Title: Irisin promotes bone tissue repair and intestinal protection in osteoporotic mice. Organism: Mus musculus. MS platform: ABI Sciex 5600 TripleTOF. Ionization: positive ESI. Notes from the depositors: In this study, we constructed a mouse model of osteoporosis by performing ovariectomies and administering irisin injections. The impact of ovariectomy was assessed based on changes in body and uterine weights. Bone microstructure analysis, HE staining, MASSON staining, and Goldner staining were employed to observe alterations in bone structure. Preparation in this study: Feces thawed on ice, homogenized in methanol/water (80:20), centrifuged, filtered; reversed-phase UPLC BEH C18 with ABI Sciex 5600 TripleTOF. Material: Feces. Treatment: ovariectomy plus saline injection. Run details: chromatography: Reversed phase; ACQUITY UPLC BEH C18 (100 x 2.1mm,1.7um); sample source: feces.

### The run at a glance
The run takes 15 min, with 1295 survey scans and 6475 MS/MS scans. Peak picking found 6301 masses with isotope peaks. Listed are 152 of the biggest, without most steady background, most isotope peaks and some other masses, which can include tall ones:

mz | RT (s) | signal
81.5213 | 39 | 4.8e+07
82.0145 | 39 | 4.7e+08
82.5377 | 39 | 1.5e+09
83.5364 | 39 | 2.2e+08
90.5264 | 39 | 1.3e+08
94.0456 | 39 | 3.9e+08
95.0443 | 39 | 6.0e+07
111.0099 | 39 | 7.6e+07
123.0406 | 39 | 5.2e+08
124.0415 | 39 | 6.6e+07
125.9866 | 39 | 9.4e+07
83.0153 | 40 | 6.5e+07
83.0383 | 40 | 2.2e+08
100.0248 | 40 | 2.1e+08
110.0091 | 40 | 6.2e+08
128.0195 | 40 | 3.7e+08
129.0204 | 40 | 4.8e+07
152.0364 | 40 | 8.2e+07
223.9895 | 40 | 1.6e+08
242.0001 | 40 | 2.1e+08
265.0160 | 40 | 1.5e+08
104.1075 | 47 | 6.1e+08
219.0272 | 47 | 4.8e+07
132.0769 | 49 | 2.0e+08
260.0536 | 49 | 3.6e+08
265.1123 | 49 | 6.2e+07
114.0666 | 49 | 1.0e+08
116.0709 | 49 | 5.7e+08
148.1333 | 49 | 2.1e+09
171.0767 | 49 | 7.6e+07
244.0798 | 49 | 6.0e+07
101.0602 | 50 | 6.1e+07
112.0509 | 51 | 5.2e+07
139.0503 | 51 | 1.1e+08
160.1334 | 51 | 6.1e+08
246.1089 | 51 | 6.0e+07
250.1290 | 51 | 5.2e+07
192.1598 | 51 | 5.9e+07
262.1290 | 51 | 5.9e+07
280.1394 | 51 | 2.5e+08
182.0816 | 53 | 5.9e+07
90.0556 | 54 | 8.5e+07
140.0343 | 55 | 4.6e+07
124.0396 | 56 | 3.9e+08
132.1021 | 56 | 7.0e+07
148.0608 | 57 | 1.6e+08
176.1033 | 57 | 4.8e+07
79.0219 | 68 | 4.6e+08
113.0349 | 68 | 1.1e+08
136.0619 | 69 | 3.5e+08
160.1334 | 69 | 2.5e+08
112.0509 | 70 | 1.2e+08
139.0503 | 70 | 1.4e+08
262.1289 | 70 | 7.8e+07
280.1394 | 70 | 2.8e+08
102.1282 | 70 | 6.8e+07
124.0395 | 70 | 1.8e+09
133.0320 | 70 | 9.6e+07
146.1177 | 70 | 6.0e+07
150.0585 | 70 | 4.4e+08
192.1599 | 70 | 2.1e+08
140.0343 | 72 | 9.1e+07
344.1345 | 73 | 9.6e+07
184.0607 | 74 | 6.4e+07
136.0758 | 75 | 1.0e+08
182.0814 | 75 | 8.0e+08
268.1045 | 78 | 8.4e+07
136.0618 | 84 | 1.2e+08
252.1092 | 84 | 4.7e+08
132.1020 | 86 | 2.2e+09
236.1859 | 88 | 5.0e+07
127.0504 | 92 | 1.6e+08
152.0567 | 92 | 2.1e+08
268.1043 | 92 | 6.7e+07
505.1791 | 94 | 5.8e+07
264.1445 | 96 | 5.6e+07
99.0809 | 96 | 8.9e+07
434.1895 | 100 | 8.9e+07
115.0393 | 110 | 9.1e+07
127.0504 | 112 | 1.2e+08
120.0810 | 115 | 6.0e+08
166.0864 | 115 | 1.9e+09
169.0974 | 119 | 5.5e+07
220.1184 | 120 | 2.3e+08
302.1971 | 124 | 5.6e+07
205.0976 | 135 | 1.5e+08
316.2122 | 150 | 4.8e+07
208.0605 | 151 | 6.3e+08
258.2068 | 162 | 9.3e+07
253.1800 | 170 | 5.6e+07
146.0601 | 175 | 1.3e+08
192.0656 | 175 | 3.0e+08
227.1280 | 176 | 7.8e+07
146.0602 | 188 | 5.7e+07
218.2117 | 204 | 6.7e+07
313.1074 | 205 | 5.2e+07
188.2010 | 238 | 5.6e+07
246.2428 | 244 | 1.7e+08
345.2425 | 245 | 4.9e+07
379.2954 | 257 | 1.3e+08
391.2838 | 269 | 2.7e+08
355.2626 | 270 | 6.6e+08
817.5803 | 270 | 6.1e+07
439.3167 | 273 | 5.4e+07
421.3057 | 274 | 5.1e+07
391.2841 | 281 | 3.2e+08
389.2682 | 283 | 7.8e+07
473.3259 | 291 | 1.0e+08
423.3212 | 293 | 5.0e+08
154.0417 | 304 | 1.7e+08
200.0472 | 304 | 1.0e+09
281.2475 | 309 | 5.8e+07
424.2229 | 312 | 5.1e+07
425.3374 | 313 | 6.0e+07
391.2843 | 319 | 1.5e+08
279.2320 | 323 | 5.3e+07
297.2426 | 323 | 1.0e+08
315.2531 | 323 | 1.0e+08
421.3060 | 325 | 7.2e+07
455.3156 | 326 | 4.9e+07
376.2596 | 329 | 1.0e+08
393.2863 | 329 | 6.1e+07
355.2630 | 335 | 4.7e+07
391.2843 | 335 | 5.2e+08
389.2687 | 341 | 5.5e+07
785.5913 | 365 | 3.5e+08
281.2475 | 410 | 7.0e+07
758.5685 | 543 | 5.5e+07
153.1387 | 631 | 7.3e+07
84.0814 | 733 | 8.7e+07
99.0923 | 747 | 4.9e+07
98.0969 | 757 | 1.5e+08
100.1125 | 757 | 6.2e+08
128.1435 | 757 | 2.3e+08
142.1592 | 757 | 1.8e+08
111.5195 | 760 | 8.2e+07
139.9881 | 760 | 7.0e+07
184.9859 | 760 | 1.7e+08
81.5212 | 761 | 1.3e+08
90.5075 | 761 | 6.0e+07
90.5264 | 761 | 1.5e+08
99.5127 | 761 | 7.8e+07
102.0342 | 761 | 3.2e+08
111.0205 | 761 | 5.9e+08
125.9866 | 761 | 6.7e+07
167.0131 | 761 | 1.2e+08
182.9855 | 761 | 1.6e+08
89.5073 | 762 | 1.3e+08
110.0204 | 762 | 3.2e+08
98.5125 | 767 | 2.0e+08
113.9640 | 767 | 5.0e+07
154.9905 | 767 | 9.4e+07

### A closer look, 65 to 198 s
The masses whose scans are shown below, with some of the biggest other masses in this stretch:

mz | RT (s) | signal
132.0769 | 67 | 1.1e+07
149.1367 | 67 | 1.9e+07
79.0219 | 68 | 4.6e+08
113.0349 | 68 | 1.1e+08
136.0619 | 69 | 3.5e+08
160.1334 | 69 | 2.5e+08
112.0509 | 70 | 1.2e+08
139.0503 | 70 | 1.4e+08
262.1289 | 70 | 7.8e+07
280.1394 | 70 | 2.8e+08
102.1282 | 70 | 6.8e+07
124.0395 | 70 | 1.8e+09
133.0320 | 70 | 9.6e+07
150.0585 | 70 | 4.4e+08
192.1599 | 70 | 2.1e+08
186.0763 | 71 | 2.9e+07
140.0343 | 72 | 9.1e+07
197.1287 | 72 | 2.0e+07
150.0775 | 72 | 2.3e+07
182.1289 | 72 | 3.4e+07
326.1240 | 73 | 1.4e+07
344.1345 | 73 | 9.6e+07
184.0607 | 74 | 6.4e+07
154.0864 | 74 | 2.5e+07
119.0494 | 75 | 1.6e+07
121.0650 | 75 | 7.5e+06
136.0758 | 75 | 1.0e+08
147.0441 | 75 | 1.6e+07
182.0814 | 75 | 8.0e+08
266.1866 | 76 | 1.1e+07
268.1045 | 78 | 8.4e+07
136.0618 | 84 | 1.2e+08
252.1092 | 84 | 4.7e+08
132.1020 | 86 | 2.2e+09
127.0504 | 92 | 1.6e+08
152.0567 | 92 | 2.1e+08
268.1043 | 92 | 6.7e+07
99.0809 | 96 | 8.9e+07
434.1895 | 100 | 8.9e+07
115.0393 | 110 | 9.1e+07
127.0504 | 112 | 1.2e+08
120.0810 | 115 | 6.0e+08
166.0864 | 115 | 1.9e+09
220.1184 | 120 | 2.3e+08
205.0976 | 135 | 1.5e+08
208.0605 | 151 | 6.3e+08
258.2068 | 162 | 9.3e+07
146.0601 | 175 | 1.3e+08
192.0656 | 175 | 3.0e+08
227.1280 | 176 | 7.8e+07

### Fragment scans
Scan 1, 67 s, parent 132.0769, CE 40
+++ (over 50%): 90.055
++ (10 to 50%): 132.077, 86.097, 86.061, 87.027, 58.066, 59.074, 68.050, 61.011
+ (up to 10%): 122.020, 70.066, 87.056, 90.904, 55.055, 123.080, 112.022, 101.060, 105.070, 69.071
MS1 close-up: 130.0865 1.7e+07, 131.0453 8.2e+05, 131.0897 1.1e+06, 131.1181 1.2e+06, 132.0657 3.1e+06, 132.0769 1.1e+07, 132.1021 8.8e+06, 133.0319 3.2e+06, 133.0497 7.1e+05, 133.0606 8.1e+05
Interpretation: [M+H]+ of C4H9N3O2, probably Creatine, CN(CC(=O)O)C(=N)N. Estimated probability 0.82. Class: Carboxylic acids and derivatives. The spectrum may be mixed.
Candidates for C4H9N3O2 [M+H]+, with the chance of each: Creatine, CN(CC(=O)O)C(=N)N (82%) | other (18%)
Peaks: 58.066: C3H8N+ | 87.056: C3H7N2O+ | 90.055: C3H8NO2+ | 132.077: precursor

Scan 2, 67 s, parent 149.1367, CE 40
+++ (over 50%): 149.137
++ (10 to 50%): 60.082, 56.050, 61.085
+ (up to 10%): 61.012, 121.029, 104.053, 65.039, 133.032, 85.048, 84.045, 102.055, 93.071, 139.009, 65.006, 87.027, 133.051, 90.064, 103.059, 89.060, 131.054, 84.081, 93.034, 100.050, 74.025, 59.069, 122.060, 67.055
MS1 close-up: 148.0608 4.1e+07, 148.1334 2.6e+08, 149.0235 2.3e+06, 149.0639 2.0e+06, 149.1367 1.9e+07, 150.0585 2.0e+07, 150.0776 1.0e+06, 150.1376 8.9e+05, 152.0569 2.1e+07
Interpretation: Ion formula C7H18NO2+; adduct and structure open. What was isolated is the M+1 isotope of that ion.

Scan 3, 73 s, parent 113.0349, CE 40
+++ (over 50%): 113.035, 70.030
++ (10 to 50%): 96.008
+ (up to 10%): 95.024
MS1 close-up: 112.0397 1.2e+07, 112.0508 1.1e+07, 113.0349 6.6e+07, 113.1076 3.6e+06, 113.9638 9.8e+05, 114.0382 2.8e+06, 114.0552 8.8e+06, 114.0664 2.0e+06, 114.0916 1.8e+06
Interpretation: Ion formula C4H5N2O2+; adduct and structure open. Estimated probability 1.00.
Peaks: 70.030: C3H4NO+ | 95.024: C4H3N2O+ | 96.008: C4H2NO2+ | 113.035: precursor

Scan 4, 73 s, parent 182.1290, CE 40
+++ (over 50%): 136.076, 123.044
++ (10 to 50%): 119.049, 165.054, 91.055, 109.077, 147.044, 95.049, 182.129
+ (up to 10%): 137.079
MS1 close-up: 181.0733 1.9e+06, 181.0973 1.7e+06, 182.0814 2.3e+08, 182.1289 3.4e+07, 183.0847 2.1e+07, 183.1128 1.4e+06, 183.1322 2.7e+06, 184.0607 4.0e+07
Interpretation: Ion formula C9H16N3O+; adduct and structure open. Estimated probability 0.95.
Peaks: 91.055: C7H7+ | 95.049: C6H7O+ | 109.077: C6H9N2+ | 136.076: C8H10NO+ | 182.129: precursor

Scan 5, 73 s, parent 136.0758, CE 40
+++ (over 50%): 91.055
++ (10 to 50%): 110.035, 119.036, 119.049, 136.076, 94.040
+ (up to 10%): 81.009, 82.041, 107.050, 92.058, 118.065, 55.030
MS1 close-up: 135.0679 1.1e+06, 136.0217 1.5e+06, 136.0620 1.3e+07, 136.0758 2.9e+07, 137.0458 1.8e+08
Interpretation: Ion formula C8H10NO+; adduct and structure open. Possibly formed in the source. Estimated probability 1.00.
Peaks: 91.055: C7H7+ | 107.050: C7H7O+ | 119.049: C8H7O+ | 136.076: precursor

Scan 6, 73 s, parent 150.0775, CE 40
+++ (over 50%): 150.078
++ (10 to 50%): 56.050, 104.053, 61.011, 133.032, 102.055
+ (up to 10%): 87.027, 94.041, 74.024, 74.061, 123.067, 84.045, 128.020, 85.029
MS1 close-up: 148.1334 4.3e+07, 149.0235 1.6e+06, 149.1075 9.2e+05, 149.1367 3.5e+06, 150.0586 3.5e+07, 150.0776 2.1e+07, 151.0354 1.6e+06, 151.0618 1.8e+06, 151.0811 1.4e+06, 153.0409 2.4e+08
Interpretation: [M+H]+ of C6H7N5, probably CNc1ncnc2nc[nH]c12. The spectrum may be mixed.

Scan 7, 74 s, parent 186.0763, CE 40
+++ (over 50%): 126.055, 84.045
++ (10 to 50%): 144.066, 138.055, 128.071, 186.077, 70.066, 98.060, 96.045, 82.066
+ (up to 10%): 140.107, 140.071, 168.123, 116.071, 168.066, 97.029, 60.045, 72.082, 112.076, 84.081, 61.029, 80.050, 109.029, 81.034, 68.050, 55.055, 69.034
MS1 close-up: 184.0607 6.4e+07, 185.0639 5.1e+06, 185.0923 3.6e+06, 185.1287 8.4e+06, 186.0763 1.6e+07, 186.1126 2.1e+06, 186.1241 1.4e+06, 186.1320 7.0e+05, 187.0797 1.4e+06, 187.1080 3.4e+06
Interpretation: Ion formula C8H12NO4+; adduct and structure open. Possibly formed in the source. Estimated probability 1.00.
Peaks: 60.045: C2H6NO+ | 61.029: C2H5O2+ | 70.066: C4H8N+ | 72.082: C4H10N+ | 82.066: C5H8N+ | 84.045: C4H6NO+ | 84.081: C5H10N+ | 96.045: C5H6NO+ | 97.029: C5H5O2+ | 98.060: C5H8NO+ | 112.076: C6H10NO+ | 116.071: C5H10NO2+ | 126.055: C6H8NO2+ | 128.071: C6H10NO2+ | 138.055: C7H8NO2+ | 140.071: C7H10NO2+ | 144.066: C6H10NO3+ | 168.066: C8H10NO3+ | 186.077: precursor

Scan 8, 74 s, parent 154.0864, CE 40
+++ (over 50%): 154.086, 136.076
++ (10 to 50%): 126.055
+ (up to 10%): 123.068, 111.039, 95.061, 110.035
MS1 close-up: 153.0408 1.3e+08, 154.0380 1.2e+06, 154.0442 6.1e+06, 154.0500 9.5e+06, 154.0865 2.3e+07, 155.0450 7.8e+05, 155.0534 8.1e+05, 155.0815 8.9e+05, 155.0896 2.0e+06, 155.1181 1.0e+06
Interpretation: Ion formula C8H12NO2+; adduct and structure open. Estimated probability 0.99.
Candidates for C8H11NO2 [M+H]+, with the chance of each: Octopamine, NCC(O)c1ccc(O)cc1 (17%) | 4-Deoxypyridoxine, Cc1ncc(CO)c(C)c1O (10%) | other (73%)
Peaks: 123.068: C7H9NO+• | 126.055: C6H8NO2+ | 136.076: C8H10NO+ | 154.086: precursor

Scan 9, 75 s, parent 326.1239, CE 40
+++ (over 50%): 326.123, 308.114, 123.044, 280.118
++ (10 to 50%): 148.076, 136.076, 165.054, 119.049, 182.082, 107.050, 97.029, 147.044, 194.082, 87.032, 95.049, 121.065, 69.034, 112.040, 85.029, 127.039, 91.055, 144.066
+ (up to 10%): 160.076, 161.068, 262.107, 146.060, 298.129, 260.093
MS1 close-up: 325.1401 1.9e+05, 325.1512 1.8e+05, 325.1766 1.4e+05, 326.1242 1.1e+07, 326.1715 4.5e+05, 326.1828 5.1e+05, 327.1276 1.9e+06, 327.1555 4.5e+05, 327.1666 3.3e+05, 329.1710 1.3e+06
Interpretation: Ion formula C15H20NO7+; adduct and structure open. Estimated probability 1.00.
Peaks: 69.034: C4H5O+ | 85.029: C4H5O2+ | 91.055: C7H7+ | 95.049: C6H7O+ | 97.029: C5H5O2+ | 107.050: C7H7O+ | 112.040: C5H6NO2+ | 119.049: C8H7O+ | 121.065: C8H9O+ | 123.044: C7H7O2+ | 127.039: C6H7O3+ | 136.076: C8H10NO+ | 144.066: C6H10NO3+ | 146.060: C9H8NO+ | 147.044: C9H7O2+ | 148.076: C9H10NO+ | 160.076: C10H10NO+ | 165.054: C9H9O3+ | 182.082: C9H12NO3+ | 194.082: C10H12NO3+ | 260.093: C14H14NO4+ | 262.107: C14H16NO4+ | 280.118: C14H18NO5+ | 298.129: C14H20NO6+ | 308.114: C15H18NO6+ | 326.123: precursor

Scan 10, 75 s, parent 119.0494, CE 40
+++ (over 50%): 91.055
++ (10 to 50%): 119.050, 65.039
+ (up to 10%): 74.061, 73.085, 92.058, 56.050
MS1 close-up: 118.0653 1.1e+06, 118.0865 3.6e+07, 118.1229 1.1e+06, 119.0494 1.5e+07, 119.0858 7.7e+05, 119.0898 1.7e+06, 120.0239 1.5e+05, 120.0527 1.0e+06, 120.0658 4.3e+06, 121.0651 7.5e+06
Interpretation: Ion formula C8H7O+; adduct and structure open. Estimated probability 0.99.
Peaks: 65.039: C5H5+ | 91.055: C7H7+ | 119.050: precursor

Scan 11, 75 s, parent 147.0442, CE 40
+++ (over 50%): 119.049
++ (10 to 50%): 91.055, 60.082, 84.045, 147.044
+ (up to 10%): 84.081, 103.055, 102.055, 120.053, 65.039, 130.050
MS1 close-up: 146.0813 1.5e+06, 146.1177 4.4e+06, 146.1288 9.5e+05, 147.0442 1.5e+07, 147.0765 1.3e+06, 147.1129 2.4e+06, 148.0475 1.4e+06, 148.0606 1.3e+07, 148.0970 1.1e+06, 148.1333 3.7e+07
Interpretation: Ion formula C9H7O2+; adduct and structure open. Possibly formed in the source. Estimated probability 1.00.
Peaks: 91.055: C7H7+ | 103.055: C8H7+ | 119.049: C8H7O+ | 147.044: precursor

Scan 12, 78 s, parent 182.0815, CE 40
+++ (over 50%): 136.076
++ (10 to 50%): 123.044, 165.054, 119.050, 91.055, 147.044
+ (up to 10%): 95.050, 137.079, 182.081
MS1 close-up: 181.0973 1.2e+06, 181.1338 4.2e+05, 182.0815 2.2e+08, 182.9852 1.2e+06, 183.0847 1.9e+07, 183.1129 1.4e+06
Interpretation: Ion formula C9H12NO3+; adduct and structure open. Estimated probability 1.00.
Peaks: 91.055: C7H7+ | 95.050: C6H7O+ | 119.050: C8H7O+ | 123.044: C7H7O2+ | 136.076: C8H10NO+ | 147.044: C9H7O2+ | 165.054: C9H9O3+ | 182.081: precursor

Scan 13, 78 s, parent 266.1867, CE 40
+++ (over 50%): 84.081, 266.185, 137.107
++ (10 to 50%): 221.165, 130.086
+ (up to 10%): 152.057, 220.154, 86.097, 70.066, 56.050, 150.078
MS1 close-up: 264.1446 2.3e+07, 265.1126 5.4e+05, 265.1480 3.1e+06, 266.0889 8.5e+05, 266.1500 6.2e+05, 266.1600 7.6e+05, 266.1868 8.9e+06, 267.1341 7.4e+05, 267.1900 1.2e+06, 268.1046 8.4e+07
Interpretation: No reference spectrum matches. Formula candidates: C14H24N3O2+ 0.74. If right, neutral C14H23N3O2, [M+H]+. Under C14H24N3O2+: peaks explained: 221.165 C13H21N2O+, 137.107 C8H13N2+, 130.086 C6H12NO2+, 86.097 C5H12N+, 84.081 C5H10N+. Neutral losses: CH3NO to 221.165.

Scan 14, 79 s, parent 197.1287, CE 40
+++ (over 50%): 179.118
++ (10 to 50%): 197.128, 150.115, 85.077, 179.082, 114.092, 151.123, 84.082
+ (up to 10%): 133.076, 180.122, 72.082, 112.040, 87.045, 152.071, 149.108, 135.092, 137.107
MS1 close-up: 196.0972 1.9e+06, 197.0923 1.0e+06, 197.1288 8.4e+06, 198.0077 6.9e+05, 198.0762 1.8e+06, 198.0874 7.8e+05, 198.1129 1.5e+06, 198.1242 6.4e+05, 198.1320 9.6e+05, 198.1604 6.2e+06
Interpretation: Ion formula C10H17N2O2+; adduct and structure open. Estimated probability 0.98.
Peaks: 72.082: C4H10N+ | 84.082: C5H10N+ | 85.077: C4H9N2+ | 87.045: C4H7O2+ | 112.040: C5H6NO2+ | 114.092: C6H12NO+ | 133.076: C8H9N2+ | 150.115: C9H14N2+• | 151.123: C9H15N2+ | 179.118: C10H15N2O+ | 197.128: precursor

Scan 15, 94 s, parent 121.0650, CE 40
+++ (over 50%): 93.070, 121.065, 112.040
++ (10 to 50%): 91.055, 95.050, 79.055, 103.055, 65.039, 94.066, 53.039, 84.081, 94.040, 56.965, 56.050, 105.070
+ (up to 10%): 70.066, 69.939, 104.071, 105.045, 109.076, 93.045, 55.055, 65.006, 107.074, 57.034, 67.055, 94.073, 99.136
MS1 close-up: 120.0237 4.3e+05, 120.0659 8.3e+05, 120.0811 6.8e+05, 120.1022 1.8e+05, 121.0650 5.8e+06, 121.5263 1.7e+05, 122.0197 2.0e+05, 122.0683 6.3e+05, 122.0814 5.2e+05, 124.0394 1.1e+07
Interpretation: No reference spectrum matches. No confident formula. Neutral losses: H2O to 103.055, CO to 93.070, CH2O to 91.055, C2H2O to 79.055. Small ions: 105.070 C8H9+, 105.045 C6H5N2+, 103.055 C8H7+, 95.050 C6H7O+, 93.070 C7H9+, 91.055 C7H7+, 79.055 C6H7+, 65.039 C5H5+, 53.039 C4H5+.

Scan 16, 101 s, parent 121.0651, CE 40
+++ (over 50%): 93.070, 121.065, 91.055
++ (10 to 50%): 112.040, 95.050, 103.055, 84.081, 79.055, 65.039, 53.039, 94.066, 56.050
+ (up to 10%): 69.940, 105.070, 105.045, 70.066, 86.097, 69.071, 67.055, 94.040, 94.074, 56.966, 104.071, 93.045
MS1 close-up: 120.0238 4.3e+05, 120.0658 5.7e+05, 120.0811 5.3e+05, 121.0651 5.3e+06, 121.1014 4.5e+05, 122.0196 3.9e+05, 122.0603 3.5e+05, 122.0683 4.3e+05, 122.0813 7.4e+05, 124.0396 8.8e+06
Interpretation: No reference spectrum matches. No confident formula. Neutral losses: H2O to 103.055, CO to 93.070, CH2O to 91.055, C2H2O to 79.055. Small ions: 105.070 C8H9+, 105.045 C6H5N2+, 103.055 C8H7+, 95.050 C6H7O+, 93.070 C7H9+, 91.055 C7H7+, 79.055 C6H7+, 65.039 C5H5+, 53.039 C4H5+.

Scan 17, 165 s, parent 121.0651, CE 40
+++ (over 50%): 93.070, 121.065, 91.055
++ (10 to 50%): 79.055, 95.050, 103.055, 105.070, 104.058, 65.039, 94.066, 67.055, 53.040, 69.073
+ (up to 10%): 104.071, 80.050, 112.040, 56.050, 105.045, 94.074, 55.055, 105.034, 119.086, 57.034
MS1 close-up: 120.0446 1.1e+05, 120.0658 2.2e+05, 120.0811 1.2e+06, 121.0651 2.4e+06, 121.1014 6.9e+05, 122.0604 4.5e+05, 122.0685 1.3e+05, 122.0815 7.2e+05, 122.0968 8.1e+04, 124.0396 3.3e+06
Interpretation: Ion formula C8H9O+; adduct and structure open. Estimated probability 0.99.
Peaks: 53.040: C4H5+ | 55.055: C4H7+ | 65.039: C5H5+ | 67.055: C5H7+ | 79.055: C6H7+ | 91.055: C7H7+ | 93.070: C7H9+ | 95.050: C6H7O+ | 103.055: C8H7+ | 105.034: C7H5O+ | 121.065: precursor

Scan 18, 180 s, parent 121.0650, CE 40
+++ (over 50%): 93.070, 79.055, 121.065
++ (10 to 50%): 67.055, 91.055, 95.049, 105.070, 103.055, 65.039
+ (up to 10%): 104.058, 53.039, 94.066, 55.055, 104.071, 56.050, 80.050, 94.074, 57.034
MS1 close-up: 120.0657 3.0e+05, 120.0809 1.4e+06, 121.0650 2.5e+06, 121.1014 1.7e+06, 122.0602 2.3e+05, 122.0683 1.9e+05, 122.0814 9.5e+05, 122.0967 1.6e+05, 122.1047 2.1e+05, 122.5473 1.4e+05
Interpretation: Ion formula C8H9O+; adduct and structure open. Possibly formed in the source. Estimated probability 0.99.
Peaks: 53.039: C4H5+ | 55.055: C4H7+ | 57.034: C3H5O+ | 65.039: C5H5+ | 67.055: C5H7+ | 79.055: C6H7+ | 91.055: C7H7+ | 93.070: C7H9+ | 95.049: C6H7O+ | 103.055: C8H7+ | 121.065: precursor

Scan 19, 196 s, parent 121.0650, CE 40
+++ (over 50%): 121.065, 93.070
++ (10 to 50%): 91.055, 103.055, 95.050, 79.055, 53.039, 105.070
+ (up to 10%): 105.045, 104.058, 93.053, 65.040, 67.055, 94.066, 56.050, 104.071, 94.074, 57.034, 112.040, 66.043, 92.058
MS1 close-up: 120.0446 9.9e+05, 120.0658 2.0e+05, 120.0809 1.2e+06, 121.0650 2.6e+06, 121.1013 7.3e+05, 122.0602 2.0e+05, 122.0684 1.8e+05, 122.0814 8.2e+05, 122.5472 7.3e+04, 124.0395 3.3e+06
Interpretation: Ion formula C8H9O+; adduct and structure open. Estimated probability 1.00.
Peaks: 53.039: C4H5+ | 57.034: C3H5O+ | 65.040: C5H5+ | 67.055: C5H7+ | 79.055: C6H7+ | 91.055: C7H7+ | 93.070: C7H9+ | 95.050: C6H7O+ | 103.055: C8H7+ | 121.065: precursor

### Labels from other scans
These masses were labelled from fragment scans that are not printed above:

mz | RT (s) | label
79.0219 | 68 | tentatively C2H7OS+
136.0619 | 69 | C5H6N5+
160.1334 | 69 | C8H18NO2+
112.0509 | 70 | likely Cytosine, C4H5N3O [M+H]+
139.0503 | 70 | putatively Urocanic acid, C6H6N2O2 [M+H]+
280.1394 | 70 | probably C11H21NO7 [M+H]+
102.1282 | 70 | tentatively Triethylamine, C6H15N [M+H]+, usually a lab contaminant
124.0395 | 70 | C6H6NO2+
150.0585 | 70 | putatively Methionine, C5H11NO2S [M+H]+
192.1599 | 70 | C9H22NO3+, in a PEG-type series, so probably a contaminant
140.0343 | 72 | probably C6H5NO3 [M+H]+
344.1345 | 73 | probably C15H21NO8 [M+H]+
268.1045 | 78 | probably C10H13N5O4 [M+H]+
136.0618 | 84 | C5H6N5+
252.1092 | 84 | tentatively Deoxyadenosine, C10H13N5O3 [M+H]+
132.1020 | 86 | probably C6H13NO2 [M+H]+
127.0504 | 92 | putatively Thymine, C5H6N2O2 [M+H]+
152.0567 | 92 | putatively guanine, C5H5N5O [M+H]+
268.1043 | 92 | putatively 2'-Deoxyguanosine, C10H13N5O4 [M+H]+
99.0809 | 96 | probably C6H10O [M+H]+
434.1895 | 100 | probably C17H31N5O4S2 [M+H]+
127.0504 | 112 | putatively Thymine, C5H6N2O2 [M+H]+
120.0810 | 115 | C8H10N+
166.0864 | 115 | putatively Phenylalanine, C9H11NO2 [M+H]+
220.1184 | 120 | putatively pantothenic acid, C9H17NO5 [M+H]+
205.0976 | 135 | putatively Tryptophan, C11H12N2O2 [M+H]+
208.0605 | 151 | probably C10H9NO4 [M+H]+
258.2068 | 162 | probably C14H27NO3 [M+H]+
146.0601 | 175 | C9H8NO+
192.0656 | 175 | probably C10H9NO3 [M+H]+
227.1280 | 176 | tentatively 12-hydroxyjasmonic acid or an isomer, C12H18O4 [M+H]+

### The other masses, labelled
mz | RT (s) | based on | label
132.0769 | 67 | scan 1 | likely Creatine, C4H9N3O2 [M+H]+ (the spectrum may be mixed)
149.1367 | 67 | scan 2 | perhaps an isotope peak of C7H18NO2+
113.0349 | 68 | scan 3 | C4H5N2O2+
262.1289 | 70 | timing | probably [M+H-H2O]+ of the molecule that gives 280.1394 (C11H21NO7)
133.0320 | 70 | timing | probably [M+H-NH3]+ of the molecule that gives 150.0585 (putatively Methionine)
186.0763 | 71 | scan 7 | C8H12NO4+
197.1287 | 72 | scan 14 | C10H17N2O2+
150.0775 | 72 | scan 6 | likely CNc1ncnc2nc[nH]c12, C6H7N5 [M+H]+ (the spectrum may be mixed)
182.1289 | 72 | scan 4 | C9H16N3O+
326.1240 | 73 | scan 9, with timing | probably [M+H-H2O]+ of the molecule that gives 344.1345 (C15H21NO8)
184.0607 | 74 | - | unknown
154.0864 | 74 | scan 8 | C8H12NO2+
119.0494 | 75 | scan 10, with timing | C8H7O+, probably an in-source fragment of the molecule that gives 182.0814 (C9H12NO3+)
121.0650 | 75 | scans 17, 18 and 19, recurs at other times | C8H9O+ (perhaps background, or a peak's tail)
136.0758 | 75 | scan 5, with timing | C8H10NO+, probably an in-source fragment of the molecule that gives 182.0814 (C9H12NO3+)
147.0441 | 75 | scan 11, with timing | C9H7O2+, probably an in-source fragment of the molecule that gives 182.0814 (C9H12NO3+)
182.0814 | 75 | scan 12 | C9H12NO3+
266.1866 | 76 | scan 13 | unknown
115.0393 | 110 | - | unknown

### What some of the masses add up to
- At 70 s, 2 masses probably come from one molecule, C11H21NO7: 280.1394 [M+H]+ and 262.1289 [M+H-H2O]+.
- At 70 s, 2 masses probably come from one molecule, putatively Methionine (C5H11NO2S): 150.0585 [M+H]+ and 133.0320 [M+H-NH3]+.
- At 73 s, 2 masses probably come from one molecule, C15H21NO8: 344.1345 [M+H]+ and 326.1240 [M+H-H2O]+.